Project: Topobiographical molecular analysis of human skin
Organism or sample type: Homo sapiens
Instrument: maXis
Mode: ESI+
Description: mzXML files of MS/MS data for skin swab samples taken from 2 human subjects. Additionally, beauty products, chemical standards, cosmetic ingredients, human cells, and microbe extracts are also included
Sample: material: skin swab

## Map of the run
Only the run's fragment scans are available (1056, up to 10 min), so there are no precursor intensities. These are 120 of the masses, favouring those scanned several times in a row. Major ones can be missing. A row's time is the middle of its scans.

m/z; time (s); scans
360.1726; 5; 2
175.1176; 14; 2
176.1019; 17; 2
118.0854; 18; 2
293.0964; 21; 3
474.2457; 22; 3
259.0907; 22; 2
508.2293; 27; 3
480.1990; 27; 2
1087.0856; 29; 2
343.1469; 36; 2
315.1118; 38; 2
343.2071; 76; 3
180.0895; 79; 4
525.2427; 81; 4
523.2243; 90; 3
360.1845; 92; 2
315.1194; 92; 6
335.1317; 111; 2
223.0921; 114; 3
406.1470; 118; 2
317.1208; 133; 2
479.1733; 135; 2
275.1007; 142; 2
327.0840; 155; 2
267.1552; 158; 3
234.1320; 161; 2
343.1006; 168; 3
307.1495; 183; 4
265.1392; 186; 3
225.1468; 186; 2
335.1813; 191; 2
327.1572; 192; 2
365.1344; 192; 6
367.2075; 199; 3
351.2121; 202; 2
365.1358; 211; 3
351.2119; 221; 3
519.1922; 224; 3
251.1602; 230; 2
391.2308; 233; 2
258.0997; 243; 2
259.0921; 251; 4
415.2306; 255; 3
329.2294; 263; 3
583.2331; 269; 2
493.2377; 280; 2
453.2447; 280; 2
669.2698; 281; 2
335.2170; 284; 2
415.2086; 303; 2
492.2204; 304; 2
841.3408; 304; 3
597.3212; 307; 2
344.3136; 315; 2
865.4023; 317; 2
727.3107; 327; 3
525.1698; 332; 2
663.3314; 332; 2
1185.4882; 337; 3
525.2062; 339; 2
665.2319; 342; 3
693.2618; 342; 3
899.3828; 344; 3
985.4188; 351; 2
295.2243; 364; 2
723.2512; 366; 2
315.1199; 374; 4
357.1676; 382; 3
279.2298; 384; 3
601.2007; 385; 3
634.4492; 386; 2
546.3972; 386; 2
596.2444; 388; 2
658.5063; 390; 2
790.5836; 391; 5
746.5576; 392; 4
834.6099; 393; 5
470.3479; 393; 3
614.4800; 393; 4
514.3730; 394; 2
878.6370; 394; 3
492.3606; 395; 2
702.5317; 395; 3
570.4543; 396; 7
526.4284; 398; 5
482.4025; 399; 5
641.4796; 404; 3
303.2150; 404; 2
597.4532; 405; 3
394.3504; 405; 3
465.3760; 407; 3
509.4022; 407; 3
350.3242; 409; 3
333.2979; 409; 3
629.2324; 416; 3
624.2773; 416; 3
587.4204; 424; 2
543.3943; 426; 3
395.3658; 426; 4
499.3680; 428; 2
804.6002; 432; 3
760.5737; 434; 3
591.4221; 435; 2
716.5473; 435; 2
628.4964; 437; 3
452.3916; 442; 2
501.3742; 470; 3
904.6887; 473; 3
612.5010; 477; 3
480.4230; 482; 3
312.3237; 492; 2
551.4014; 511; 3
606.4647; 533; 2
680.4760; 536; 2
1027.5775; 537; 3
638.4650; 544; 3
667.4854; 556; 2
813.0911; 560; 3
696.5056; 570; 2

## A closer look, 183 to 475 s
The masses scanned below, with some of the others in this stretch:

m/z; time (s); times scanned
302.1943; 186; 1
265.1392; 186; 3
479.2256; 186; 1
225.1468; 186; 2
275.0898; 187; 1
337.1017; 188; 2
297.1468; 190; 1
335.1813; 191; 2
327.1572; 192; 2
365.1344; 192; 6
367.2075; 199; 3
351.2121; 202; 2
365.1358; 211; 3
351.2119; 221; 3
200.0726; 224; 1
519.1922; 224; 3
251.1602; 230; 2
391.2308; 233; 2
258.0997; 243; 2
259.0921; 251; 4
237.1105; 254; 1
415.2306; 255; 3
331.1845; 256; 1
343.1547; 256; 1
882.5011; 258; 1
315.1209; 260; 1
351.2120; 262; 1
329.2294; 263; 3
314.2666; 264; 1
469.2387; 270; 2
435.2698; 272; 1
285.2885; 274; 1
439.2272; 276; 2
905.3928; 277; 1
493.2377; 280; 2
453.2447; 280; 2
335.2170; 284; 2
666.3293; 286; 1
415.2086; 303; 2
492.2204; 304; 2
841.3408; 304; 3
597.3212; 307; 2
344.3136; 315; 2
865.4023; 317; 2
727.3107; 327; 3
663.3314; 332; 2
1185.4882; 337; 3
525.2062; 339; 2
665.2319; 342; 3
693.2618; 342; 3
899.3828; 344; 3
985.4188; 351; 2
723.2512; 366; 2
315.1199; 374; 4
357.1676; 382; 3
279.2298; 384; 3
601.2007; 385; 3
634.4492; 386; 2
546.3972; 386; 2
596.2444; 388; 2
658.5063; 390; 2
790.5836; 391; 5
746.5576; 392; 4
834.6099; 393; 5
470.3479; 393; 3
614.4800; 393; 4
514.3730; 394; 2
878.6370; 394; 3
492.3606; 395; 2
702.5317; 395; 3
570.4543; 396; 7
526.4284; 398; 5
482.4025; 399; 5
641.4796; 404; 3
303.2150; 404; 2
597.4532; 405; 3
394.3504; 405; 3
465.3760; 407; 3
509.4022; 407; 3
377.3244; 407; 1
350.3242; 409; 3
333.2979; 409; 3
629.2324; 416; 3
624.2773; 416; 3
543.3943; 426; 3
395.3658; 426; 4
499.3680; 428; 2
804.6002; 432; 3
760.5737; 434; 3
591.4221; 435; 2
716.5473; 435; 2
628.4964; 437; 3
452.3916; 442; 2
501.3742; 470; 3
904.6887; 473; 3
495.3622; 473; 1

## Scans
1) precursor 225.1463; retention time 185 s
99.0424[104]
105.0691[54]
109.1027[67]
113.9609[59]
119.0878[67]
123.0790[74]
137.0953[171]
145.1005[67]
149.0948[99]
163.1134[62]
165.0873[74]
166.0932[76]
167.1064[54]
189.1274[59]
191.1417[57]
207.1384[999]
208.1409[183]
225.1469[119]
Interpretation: Best ion formula, uncertain: C13H21O3+. Estimated probability 0.59.
Annotated peaks:
  225.1469 C13H21O3+ (precursor)
  207.1384 C13H19O2+ loss of H2O
  189.1274 C13H17O+ loss of 2 H2O
  167.1064 C10H15O2+ loss of C3H6O
  149.0948 C10H13O+ loss of C3H8O2
  145.1005 C11H13+
  137.0953 C9H13O+ loss of C4H8O2
  123.0790 C8H11O+
  105.0691 C8H9+
  99.0424 C5H7O2+

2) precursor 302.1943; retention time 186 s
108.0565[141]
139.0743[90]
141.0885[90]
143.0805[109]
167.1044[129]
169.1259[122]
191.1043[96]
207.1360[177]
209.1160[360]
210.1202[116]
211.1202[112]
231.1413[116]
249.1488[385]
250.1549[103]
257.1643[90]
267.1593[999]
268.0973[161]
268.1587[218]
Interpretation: Best ion formula, uncertain: C15H28NO5+. This scan alone may not settle the call. Estimated probability 0.79.
Annotated peaks:
  267.1593 C15H23O4+ loss of H2O + NH3
  249.1488 C15H21O3+ loss of 2 H2O + NH3
  209.1160 C12H17O3+
  207.1360 C13H19O2+
  191.1043 C12H15O2+
  167.1044 C10H15O2+
  141.0885 C8H13O2+
  139.0743 C8H11O2+

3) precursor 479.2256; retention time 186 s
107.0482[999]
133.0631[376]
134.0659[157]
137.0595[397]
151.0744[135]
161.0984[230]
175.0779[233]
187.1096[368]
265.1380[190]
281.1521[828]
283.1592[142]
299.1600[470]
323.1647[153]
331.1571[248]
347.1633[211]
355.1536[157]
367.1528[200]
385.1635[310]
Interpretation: Best ion formula, uncertain: C25H35O9+. This scan alone may not settle the call. Estimated probability 0.73.
Possible structures for C25H34O9 [M+H]+ (probability):
  OCC1OC(OC(CCc2ccc(O)cc2)CC(O)CCc2ccc(O)cc2)C(O)C(O)C1O (24%)
  OCC1OC(OC(CCc2ccc(O)cc2)C(O)CCCc2ccc(O)cc2)C(O)C(O)C1O (4%)
  OCC1OC(OC(CCCCc2ccc(O)c(O)c2)CCc2ccc(O)cc2)C(O)C(O)C1O (4%)
  something else (68%)
Annotated peaks:
  385.1635 C22H25O6+
  367.1528 C22H23O5+
  347.1633 C23H23O3+
  323.1647 C14H27O8+
  299.1600 C19H23O3+
  281.1521 C19H21O2+
  187.1096 C13H15O+
  151.0744 C9H11O2+
  137.0595 C8H9O2+
  133.0631 C9H9O+
  107.0482 C7H7O+

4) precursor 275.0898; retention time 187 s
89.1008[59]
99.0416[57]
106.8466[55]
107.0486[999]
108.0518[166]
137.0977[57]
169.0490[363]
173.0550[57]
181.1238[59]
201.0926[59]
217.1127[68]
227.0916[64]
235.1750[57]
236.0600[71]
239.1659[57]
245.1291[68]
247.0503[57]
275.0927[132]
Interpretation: Best ion formula, uncertain: C15H15O5+. Estimated probability 0.86.
Possible structures for C15H14O5 [M+H]+ (probability):
  phloretin, O=C(CCc1ccc(O)cc1)c1c(O)cc(O)cc1O (35%)
  something else (65%)
Annotated peaks:
  275.0927 C15H15O5+ (precursor)
  169.0490 C8H9O4+
  107.0486 C7H7O+

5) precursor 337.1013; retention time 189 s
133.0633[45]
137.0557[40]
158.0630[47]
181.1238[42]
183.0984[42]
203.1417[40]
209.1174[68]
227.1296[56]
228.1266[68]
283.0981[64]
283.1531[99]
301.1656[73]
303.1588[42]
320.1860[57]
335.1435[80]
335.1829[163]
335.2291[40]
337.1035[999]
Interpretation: Best ion formula, uncertain: C18H18NaO5+. Another ion of the same compound would help confirm this.

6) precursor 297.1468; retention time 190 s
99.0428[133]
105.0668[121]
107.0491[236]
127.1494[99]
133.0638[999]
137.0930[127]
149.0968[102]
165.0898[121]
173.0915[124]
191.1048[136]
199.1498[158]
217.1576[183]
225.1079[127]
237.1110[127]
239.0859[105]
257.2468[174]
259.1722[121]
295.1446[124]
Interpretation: Best ion formula, uncertain: C19H21O3+. This scan alone may not settle the call. Estimated probability 0.80.
Annotated peaks:
  191.1048 C12H15O2+
  165.0898 C10H13O2+
  149.0968 C10H13O+
  133.0638 C9H9O+
  107.0491 C7H7O+
  99.0428 C5H7O2+

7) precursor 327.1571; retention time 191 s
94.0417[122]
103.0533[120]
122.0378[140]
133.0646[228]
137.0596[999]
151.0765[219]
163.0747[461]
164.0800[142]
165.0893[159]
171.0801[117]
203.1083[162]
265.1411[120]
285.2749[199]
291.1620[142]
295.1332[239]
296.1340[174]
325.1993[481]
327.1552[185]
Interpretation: The ion is C20H23O4+. Estimated probability 1.00.
Annotated peaks:
  327.1552 C20H23O4+ (precursor)
  295.1332 C19H19O3+ loss of CH4O
  171.0801 C12H11O+
  165.0893 C10H13O2+
  163.0747 C10H11O2+
  137.0596 C8H9O2+
  133.0646 C9H9O+
  103.0533 C8H7+

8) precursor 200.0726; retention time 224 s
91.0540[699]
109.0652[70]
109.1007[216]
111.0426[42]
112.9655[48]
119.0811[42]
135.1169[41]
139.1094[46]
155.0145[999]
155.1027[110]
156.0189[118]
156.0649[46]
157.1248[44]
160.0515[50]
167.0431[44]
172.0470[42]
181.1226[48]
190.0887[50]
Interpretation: The ion is C9H14NO2S+. Estimated probability 1.00. Class: Benzene and substituted derivatives.
Annotated peaks:
  155.0145 C7H7O2S+ loss of C2H7N
  111.0426 C6H7O2+ loss of C3H7NS
  109.1007 C8H13+ loss of CHNO2S
  109.0652 C7H9O+ loss of C2H5NOS
  91.0540 C7H7+

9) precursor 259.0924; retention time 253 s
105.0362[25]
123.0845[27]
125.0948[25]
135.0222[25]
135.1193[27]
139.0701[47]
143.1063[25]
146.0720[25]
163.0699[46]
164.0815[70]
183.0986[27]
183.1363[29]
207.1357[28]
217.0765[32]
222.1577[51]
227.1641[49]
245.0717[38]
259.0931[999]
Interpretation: The ion is C13H16NaO4+. Another ion of the same compound would help confirm this.

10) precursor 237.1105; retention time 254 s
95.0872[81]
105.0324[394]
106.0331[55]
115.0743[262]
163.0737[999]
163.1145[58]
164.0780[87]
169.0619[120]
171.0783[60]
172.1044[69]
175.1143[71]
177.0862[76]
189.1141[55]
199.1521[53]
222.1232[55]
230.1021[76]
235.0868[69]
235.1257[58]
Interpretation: Likely formula C13H16O4 ([M+H]+, ion C13H17O4+). Estimated probability 0.88. Class: Benzene and substituted derivatives. This scan alone may not settle the call.
Possible structures for C13H16O4 [M+H]+ (probability):
  3-propanoyloxypropyl benzoate, CCC(=O)OCCCOC(=O)c1ccccc1 (9%)
  CC(=O)COCC(C)OC(=O)c1ccccc1 (in silico) (4%)
  something else (87%)
Annotated peaks:
  171.0783 C12H11O+
  169.0619 C12H9O+
  163.0737 C10H11O2+ loss of C3H6O2
  115.0743 C6H11O2+
  105.0324 C7H5O+

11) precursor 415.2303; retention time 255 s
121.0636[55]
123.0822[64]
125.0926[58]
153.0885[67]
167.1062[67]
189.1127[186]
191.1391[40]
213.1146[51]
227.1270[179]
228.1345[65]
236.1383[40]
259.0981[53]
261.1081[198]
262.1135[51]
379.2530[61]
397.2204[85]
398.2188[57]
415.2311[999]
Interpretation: Best ion formula, uncertain: C21H35O8+. Another ion of the same compound would help confirm this.

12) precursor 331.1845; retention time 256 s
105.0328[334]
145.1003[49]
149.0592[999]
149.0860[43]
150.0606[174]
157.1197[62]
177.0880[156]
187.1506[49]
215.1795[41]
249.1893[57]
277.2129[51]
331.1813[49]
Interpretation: Best ion formula, uncertain: C18H28NaO4+. This scan alone may not settle the call. Estimated probability 0.76.
Annotated peaks:
  215.1795 C16H23+
  157.1197 C9H17O2+
  149.0592 C9H9O2+
  145.1003 C11H13+
  105.0328 C7H5O+

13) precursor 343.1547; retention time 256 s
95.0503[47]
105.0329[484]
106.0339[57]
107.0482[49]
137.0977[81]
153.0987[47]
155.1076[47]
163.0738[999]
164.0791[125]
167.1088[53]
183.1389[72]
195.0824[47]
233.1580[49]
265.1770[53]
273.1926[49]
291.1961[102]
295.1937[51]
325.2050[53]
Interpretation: Likely Di(propylene glycol) dibenzoate, CC(COCC(C)OC(=O)c1ccccc1)OC(=O)c1ccccc1 or a close isomer (C20H22O5, [M+H]+). Estimated probability 0.75. Class: Benzene and substituted derivatives.
Possible structures for C20H22O5 [M+H]+ (probability):
  Di(propylene glycol) dibenzoate, CC(COCC(C)OC(=O)c1ccccc1)OC(=O)c1ccccc1 (48%)
  2-(2-benzoyloxypropoxy)propyl benzoate, CC(COC(=O)c1ccccc1)OCC(C)OC(=O)c1ccccc1 (8%)
  3-(3-benzoyloxypropoxy)propyl benzoate, O=C(OCCCOCCCOC(=O)c1ccccc1)c1ccccc1 (7%)
  3-(2-benzoyloxypropoxy)propyl benzoate, CC(COCCCOC(=O)c1ccccc1)OC(=O)c1ccccc1 (3%)
  something else (34%)
Annotated peaks:
  163.0738 C10H11O2+
  155.1076 C9H15O2+
  107.0482 C7H7O+
  105.0329 C7H5O+
  95.0503 C6H7O+

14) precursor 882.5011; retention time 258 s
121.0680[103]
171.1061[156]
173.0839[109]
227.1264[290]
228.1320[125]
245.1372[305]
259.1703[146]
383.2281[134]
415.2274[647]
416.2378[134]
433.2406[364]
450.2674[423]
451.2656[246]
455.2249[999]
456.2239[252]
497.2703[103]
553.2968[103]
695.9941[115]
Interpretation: Best ion formula, uncertain: C42H76NO18+.
Annotated peaks:
  497.2703 C26H41O9+
  456.2239 C22H34NO9+
  455.2249 C23H35O9+
  450.2674 C21H40NO9+
  433.2406 C21H37O9+
  259.1703 C17H23O2+
  245.1372 C12H21O5+
  227.1264 C12H19O4+

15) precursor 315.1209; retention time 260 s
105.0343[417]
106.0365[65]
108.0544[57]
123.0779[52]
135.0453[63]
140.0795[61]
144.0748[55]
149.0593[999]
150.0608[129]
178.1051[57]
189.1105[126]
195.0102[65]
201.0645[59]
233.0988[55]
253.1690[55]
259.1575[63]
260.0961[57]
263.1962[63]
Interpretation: Tentatively Diethylene glycol dibenzoate, O=C(OCCOCCOC(=O)c1ccccc1)c1ccccc1 (C18H18O5, [M+H]+). Estimated probability 0.56.
Possible structures for C18H18O5 [M+H]+ (probability):
  Diethylene glycol dibenzoate, O=C(OCCOCCOC(=O)c1ccccc1)c1ccccc1 (56%)
  something else (44%)
Annotated peaks:
  149.0593 C9H9O2+
  123.0779 C8H11O+
  105.0343 C7H5O+

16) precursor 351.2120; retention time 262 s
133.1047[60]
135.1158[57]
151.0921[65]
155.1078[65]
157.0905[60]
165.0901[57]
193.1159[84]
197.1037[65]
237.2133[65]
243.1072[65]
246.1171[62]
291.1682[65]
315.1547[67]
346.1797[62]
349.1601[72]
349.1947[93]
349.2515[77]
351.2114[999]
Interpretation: The ion is C18H32NaO5+. Another ion of the same compound would help confirm this.

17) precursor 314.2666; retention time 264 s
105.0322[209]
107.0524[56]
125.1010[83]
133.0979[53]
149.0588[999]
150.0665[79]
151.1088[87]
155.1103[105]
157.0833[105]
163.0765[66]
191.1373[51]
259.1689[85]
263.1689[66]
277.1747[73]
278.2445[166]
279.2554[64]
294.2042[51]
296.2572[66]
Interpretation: Best ion formula, uncertain: C18H36NO3+. This scan alone may not settle the call.

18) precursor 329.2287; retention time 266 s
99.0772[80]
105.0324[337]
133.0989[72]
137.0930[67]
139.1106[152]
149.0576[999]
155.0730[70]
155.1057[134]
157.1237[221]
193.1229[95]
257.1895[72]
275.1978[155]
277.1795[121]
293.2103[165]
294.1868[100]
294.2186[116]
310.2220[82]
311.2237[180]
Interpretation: Best ion formula, uncertain: C18H33O5+. This scan alone may not settle the call. Estimated probability 0.81.
Annotated peaks:
  293.2103 C18H29O3+ loss of 2 H2O
  277.1795 C17H25O3+
  275.1978 C18H27O2+ loss of 3 H2O
  257.1895 C18H25O+
  155.1057 C9H15O2+
  149.0576 C9H9O2+
  139.1106 C9H15O+
  133.0989 C10H13+
  105.0324 C7H5O+

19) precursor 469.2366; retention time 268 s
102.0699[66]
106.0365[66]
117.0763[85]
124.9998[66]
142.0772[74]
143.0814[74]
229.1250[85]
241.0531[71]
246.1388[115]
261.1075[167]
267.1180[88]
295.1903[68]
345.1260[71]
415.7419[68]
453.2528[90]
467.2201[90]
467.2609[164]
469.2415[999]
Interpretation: Best ion formula, uncertain: C22H38NaO9+. Another ion of the same compound would help confirm this.

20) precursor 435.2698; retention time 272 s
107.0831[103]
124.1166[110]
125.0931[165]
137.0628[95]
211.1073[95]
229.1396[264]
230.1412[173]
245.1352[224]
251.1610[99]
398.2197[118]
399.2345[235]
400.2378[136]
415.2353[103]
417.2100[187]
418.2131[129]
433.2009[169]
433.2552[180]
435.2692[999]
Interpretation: Best ion formula, uncertain: C23H40NaO6+. Another ion of the same compound would help confirm this.

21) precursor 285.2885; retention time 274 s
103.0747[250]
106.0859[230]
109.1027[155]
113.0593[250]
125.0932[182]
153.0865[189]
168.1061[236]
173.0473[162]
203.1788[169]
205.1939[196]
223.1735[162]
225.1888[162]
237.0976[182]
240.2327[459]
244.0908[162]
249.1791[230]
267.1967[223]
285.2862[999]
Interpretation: Best ion formula, uncertain: C17H37N2O+. This scan alone may not settle the call. Much of the strong signal is not assigned to this ion.

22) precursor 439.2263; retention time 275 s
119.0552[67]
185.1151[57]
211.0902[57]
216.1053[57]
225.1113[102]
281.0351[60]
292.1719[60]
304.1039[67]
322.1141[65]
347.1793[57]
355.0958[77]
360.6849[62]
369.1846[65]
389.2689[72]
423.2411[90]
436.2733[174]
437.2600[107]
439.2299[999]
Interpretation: Best ion formula, uncertain: C21H36NaO8+. Another ion of the same compound would help confirm this.

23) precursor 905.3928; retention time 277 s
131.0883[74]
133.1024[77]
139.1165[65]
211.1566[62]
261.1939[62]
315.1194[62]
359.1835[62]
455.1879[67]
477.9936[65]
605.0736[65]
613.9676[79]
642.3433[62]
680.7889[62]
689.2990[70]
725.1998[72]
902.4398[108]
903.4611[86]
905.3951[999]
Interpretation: Best ion formula, uncertain: C40H66NaO21+. Another ion of the same compound would help confirm this.

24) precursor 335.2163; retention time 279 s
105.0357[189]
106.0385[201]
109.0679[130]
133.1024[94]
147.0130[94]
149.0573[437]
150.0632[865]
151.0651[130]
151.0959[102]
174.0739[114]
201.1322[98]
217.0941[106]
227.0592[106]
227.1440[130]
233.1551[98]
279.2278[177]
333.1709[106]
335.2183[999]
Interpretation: Best ion formula, uncertain: C18H32NaO4+. Another ion of the same compound would help confirm this. Estimated probability 0.74.
Annotated peaks:
  335.2183 C18H32NaO4+ (precursor)
  233.1551 C15H21O2+
  151.0959 C6H15O4+

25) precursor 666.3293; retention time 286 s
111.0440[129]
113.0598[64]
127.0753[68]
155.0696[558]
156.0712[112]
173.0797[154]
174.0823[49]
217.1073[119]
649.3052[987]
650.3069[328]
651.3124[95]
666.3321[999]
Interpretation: Likely formula C30H48O15 ([M+NH4]+, ion C30H52NO15+). Estimated probability 0.92. Class: Carboxylic acids and derivatives.
Possible structures for C30H48O15 [M+NH4]+ (probability):
  O=C1CCCCC(=O)OCCOCCOC(=O)CCCCC(=O)OCCOCCOC(=O)CCCCC(=O)OCCOCCO1 (in silico) (21%)
  something else (79%)
Annotated peaks:
  666.3321 C30H52NO15+ (precursor)
  649.3052 C30H49O15+ loss of NH3
  217.1073 C10H17O5+
  173.0797 C8H13O4+
  155.0696 C8H11O3+
  127.0753 C7H11O2+
  113.0598 C6H9O2+
  111.0440 C6H7O2+

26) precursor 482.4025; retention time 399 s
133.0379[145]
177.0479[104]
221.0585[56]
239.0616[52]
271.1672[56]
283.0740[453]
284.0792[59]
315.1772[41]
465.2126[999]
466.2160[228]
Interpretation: The ion is C25H56NO7+. This scan alone may not settle the call. Much of the strong signal is not assigned to this ion.

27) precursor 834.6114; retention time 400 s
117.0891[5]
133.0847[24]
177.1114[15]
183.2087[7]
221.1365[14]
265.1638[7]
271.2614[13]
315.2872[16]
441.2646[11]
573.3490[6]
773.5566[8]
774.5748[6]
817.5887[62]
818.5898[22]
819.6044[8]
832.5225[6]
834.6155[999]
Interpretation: Best ion formula, uncertain: C41H88NO15+. Estimated probability 0.56.
Possible structures for C41H84O15 [M+NH4]+ (probability):
  CCCCCCCCCCCCCOCCOCCOCCOCCOCCOCCOCCOCCOCCOCCOCCOCCOCCOCCO (32%)
  CC(C)CCCCCCCCCCOCCOCCOCCOCCOCCOCCOCCOCCOCCOCCOCCOCCOCCOCCO (8%)
  something else (60%)
Annotated peaks:
  834.6155 C41H88NO15+ (precursor)
  817.5887 C41H85O15+ loss of NH3
  773.5566 C39H81O14+ loss of C2H7NO
  315.2872 C19H39O3+
  271.2614 C17H35O2+
  265.1638 C12H25O6+
  221.1365 C10H21O5+
  183.2087 C13H27+
  177.1114 C8H17O4+
  133.0847 C6H13O3+
  117.0891 C6H13O2+

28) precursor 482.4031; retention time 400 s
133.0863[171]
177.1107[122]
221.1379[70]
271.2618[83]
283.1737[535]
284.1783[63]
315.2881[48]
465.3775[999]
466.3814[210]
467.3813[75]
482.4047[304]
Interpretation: Likely formula C25H52O7 ([M+NH4]+, ion C25H56NO7+). Estimated probability 0.88. Class: Organooxygen compounds.
Possible structures for C25H52O7 [M+NH4]+ (probability):
  CCCCCCCCCCCCCOCCOCCOCCOCCOCCOCCO (33%)
  CC(C)CCCCCCCCCCOCCOCCOCCOCCOCCOCCO (15%)
  something else (52%)
Annotated peaks:
  482.4047 C25H56NO7+ (precursor)
  465.3775 C25H53O7+ loss of NH3
  283.1737 C12H27O7+

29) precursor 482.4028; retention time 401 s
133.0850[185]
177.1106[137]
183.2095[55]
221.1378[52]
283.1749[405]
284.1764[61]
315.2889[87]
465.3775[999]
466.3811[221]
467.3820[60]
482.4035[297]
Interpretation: Likely formula C25H52O7 ([M+NH4]+, ion C25H56NO7+). Estimated probability 0.87. Class: Organooxygen compounds.
Possible structures for C25H52O7 [M+NH4]+ (probability):
  CCCCCCCCCCCCCOCCOCCOCCOCCOCCOCCO (33%)
  CC(C)CCCCCCCCCCOCCOCCOCCOCCOCCOCCO (15%)
  something else (52%)
Annotated peaks:
  482.4035 C25H56NO7+ (precursor)
  465.3775 C25H53O7+ loss of NH3
  283.1749 C12H27O7+
  183.2095 C13H27+

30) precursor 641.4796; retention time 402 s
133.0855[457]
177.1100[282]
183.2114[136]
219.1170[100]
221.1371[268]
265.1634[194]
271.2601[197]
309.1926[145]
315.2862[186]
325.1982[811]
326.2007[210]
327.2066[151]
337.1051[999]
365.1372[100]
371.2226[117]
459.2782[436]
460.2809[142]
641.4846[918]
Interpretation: Likely formula C33H68O11 ([M+H]+, ion C33H69O11+). Estimated probability 0.92. Class: Organooxygen compounds.
Possible structures for C33H68O11 [M+H]+ (probability):
  C13-Alcohol-10-ethoxylate, CCCCCCCCCCCCCOCCOCCOCCOCCOCCOCCOCCOCCOCCOCCO (23%)
  CC(C)CCCCCCCCCCOCCOCCOCCOCCOCCOCCOCCOCCOCCOCCO (7%)
  something else (70%)
Annotated peaks:
  641.4846 C33H69O11+ (precursor)
  459.2782 C20H43O11+
  371.2226 C16H35O9+
  325.1982 C18H29O5+
  315.2862 C19H39O3+
  309.1926 C14H29O7+
  271.2601 C17H35O2+
  265.1634 C12H25O6+
  221.1371 C10H21O5+
  219.1170 C17H15+
  183.2114 C13H27+
  177.1100 C8H17O4+
  133.0855 C6H13O3+

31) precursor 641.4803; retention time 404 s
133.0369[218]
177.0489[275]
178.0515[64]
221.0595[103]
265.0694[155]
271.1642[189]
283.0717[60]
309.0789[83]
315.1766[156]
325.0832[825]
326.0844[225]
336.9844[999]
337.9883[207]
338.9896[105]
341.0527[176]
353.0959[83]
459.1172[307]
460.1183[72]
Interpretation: The ion is C33H69O11+. This scan alone may not settle the call.

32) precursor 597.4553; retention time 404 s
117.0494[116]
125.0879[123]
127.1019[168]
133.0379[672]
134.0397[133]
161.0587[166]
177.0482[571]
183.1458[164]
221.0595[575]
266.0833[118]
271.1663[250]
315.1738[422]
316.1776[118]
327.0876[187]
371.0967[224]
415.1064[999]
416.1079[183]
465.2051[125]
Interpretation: Best ion formula, uncertain: C31H65O10+. This scan alone may not settle the call. Much of the strong signal is not assigned to this ion.

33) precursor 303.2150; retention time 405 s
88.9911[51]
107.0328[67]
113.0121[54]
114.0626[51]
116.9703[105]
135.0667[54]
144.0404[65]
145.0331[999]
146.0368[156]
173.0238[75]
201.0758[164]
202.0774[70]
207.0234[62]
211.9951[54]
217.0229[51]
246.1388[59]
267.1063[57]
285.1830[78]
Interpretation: The ion is C16H31O5+. This scan alone may not settle the call. Much of the strong signal is not assigned to this ion.

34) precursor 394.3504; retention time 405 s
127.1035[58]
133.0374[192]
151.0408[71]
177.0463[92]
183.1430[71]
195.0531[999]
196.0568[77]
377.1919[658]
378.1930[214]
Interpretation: The ion is C21H48NO5+. This scan alone may not settle the call.

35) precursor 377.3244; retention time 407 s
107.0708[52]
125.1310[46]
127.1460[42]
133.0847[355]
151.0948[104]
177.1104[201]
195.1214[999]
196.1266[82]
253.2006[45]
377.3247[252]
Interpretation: [M+H]+ of C21H44O5; a weak lead is 2-[2-[2-(2-tridecoxyethoxy)ethoxy]ethoxy]ethanol, CCCCCCCCCCCCCOCCOCCOCCOCCO or something close to it. Estimated probability 0.53. Class: Organooxygen compounds.
Annotated peaks:
  377.3247 C21H45O5+ (precursor)
  195.1214 C8H19O5+
  151.0948 C6H15O4+
  127.1460 C9H19+
  125.1310 C9H17+
  107.0708 C4H11O3+

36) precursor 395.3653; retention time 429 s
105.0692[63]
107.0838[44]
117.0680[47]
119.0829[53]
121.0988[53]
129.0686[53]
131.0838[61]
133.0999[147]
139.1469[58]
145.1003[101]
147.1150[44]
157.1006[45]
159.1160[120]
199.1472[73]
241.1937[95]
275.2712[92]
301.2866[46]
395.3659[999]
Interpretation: The ion is C29H47+. Estimated probability 0.93. Class: Steroids and steroid derivatives.
Annotated peaks:
  395.3659 C29H47+ (precursor)
  301.2866 C22H37+ loss of C7H10
  275.2712 C20H35+
  241.1937 C18H25+
  199.1472 C15H19+
  159.1160 C12H15+
  157.1006 C12H13+
  147.1150 C11H15+
  145.1003 C11H13+
  139.1469 C10H19+
  133.0999 C10H13+
  131.0838 C10H11+
  129.0686 C10H9+
  121.0988 C9H13+
  119.0829 C9H11+
  117.0680 C9H9+
  107.0838 C8H11+
  105.0692 C8H9+

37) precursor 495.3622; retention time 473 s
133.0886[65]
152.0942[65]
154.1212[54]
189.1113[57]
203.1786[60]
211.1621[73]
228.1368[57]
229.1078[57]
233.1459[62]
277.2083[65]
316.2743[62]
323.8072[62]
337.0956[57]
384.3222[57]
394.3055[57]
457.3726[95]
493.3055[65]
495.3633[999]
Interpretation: The ion is C27H52NaO6+. Another ion of the same compound would help confirm this.

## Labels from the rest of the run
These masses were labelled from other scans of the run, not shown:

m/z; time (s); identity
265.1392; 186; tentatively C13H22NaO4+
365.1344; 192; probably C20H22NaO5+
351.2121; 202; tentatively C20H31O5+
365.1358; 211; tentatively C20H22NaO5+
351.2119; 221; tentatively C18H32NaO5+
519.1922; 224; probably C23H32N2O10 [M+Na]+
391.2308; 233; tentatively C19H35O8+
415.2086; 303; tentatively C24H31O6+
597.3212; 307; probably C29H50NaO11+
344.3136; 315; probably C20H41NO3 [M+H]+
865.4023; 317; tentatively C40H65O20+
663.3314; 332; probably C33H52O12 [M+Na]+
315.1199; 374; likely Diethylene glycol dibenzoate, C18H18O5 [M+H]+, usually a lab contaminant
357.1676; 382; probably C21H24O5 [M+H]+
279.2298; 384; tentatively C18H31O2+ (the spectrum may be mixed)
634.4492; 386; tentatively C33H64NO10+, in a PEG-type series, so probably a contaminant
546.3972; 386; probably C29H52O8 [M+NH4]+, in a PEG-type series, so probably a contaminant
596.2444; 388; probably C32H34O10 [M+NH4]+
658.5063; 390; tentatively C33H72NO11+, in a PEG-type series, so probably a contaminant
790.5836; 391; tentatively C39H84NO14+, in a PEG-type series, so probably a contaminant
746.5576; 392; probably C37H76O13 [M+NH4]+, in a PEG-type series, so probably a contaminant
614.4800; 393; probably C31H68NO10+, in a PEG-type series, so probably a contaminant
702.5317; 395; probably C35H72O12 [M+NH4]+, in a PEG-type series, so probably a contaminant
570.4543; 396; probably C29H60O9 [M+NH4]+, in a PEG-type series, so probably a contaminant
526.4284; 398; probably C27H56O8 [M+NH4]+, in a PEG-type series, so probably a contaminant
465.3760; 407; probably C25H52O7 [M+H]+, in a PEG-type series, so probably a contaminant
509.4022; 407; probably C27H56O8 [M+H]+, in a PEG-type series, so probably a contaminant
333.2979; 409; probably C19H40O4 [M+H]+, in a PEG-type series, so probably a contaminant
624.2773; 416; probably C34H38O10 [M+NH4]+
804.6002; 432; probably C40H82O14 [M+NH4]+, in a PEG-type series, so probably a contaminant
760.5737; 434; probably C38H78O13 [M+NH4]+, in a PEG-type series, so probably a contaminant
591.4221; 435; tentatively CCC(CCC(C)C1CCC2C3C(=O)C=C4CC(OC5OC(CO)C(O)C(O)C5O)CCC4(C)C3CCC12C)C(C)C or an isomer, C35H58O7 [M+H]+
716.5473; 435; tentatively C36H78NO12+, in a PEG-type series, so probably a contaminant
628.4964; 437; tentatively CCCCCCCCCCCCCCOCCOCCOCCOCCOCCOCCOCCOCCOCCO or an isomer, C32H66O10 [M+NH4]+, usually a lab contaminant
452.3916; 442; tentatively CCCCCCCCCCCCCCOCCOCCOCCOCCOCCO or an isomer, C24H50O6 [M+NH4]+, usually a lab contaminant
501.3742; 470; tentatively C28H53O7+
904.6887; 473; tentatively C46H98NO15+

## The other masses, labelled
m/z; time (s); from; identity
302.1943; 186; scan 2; tentatively C15H28NO5+
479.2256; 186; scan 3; tentatively C25H35O9+
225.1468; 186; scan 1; tentatively C13H21O3+
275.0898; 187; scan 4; tentatively C15H15O5+
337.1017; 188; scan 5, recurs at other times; tentatively C18H18NaO5+ (perhaps background, or a peak's tail)
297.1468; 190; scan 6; tentatively C19H21O3+
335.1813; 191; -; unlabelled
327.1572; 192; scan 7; C20H23O4+
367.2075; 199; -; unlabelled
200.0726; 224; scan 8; C9H14NO2S+
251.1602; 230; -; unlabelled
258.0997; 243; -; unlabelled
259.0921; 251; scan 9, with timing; probably [M+Na]+ of the molecule that gives 237.1105 (C13H16O4)
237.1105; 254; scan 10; probably C13H16O4 [M+H]+
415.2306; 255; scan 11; tentatively C21H35O8+
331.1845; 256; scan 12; tentatively C18H28NaO4+
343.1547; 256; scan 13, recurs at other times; likely Di(propylene glycol) dibenzoate or an isomer, C20H22O5 [M+H]+, usually a lab contaminant (perhaps background, or a peak's tail)
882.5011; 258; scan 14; tentatively C42H76NO18+
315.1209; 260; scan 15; tentatively Diethylene glycol dibenzoate, C18H18O5 [M+H]+, usually a lab contaminant
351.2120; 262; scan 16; probably C18H32NaO5+
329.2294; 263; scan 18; tentatively C18H33O5+
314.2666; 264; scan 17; tentatively C18H36NO3+
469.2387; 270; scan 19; tentatively C22H38NaO9+
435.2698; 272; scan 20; tentatively C23H40NaO6+
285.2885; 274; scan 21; tentatively C17H37N2O+ (the spectrum may be mixed)
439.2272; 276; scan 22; tentatively C21H36NaO8+
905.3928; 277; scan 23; tentatively C40H66NaO21+
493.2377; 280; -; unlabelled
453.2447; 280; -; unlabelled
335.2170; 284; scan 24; tentatively C18H32NaO4+
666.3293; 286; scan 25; probably C30H48O15 [M+NH4]+
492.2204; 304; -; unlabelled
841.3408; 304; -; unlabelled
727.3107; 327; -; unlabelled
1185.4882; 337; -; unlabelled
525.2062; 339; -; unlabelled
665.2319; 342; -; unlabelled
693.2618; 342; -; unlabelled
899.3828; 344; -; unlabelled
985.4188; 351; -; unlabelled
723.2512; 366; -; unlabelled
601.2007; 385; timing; probably [M+Na]+ of the molecule that gives 596.2444 (C32H34O10)
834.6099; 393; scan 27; tentatively C41H88NO15+, in a PEG-type series, so probably a contaminant
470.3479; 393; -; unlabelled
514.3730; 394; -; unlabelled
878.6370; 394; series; likely a PEG-type polymer or detergent, in a series 44.026 Da apart in neutral mass
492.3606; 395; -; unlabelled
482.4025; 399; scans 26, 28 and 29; probably C25H52O7 [M+NH4]+, in a PEG-type series, so probably a contaminant
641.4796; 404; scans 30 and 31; probably C33H68O11 [M+H]+, in a PEG-type series, so probably a contaminant
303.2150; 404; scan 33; probably C16H31O5+ (the spectrum may be mixed)
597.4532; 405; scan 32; tentatively C31H65O10+ (the spectrum may be mixed), in a PEG-type series, so probably a contaminant
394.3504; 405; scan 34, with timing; probably [M+NH4]+ of the molecule that gives 377.3244 (C21H44O5), usually a lab contaminant
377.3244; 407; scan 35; tentatively 2-[2-[2-(2-tridecoxyethoxy)ethoxy]ethoxy]ethanol or an isomer, C21H44O5 [M+H]+, usually a lab contaminant
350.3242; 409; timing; probably [M+NH4]+ of the molecule that gives 333.2979 (C19H40O4), in a PEG-type series, so probably a contaminant
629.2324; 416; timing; probably [M+Na]+ of the molecule that gives 624.2773 (C34H38O10)
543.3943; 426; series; likely a PEG-type polymer or detergent, in a series 44.026 Da apart in neutral mass
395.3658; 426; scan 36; C29H47+
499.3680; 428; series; likely a PEG-type polymer or detergent, in a series 44.026 Da apart in neutral mass
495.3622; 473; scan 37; probably C27H52NaO6+

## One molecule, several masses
- At 254 s, 2 masses probably come from one molecule, C13H16O4: 237.1105 [M+H]+ and 259.0921 [M+Na]+.
- At 388 s, 2 masses probably come from one molecule, C32H34O10: 596.2444 [M+NH4]+ and 601.2007 [M+Na]+.
- At 407 s, 2 masses probably come from one molecule, tentatively 2-[2-[2-(2-tridecoxyethoxy)ethoxy]ethoxy]ethanol or an isomer (C21H44O5), usually a lab contaminant: 377.3244 [M+H]+ and 394.3504 [M+NH4]+.
- At 409 s, 2 masses probably come from one molecule, C19H40O4, in a PEG-type series, so probably a contaminant: 333.2979 [M+H]+ and 350.3242 [M+NH4]+.
- At 416 s, 2 masses probably come from one molecule, C34H38O10: 624.2773 [M+NH4]+ and 629.2324 [M+Na]+.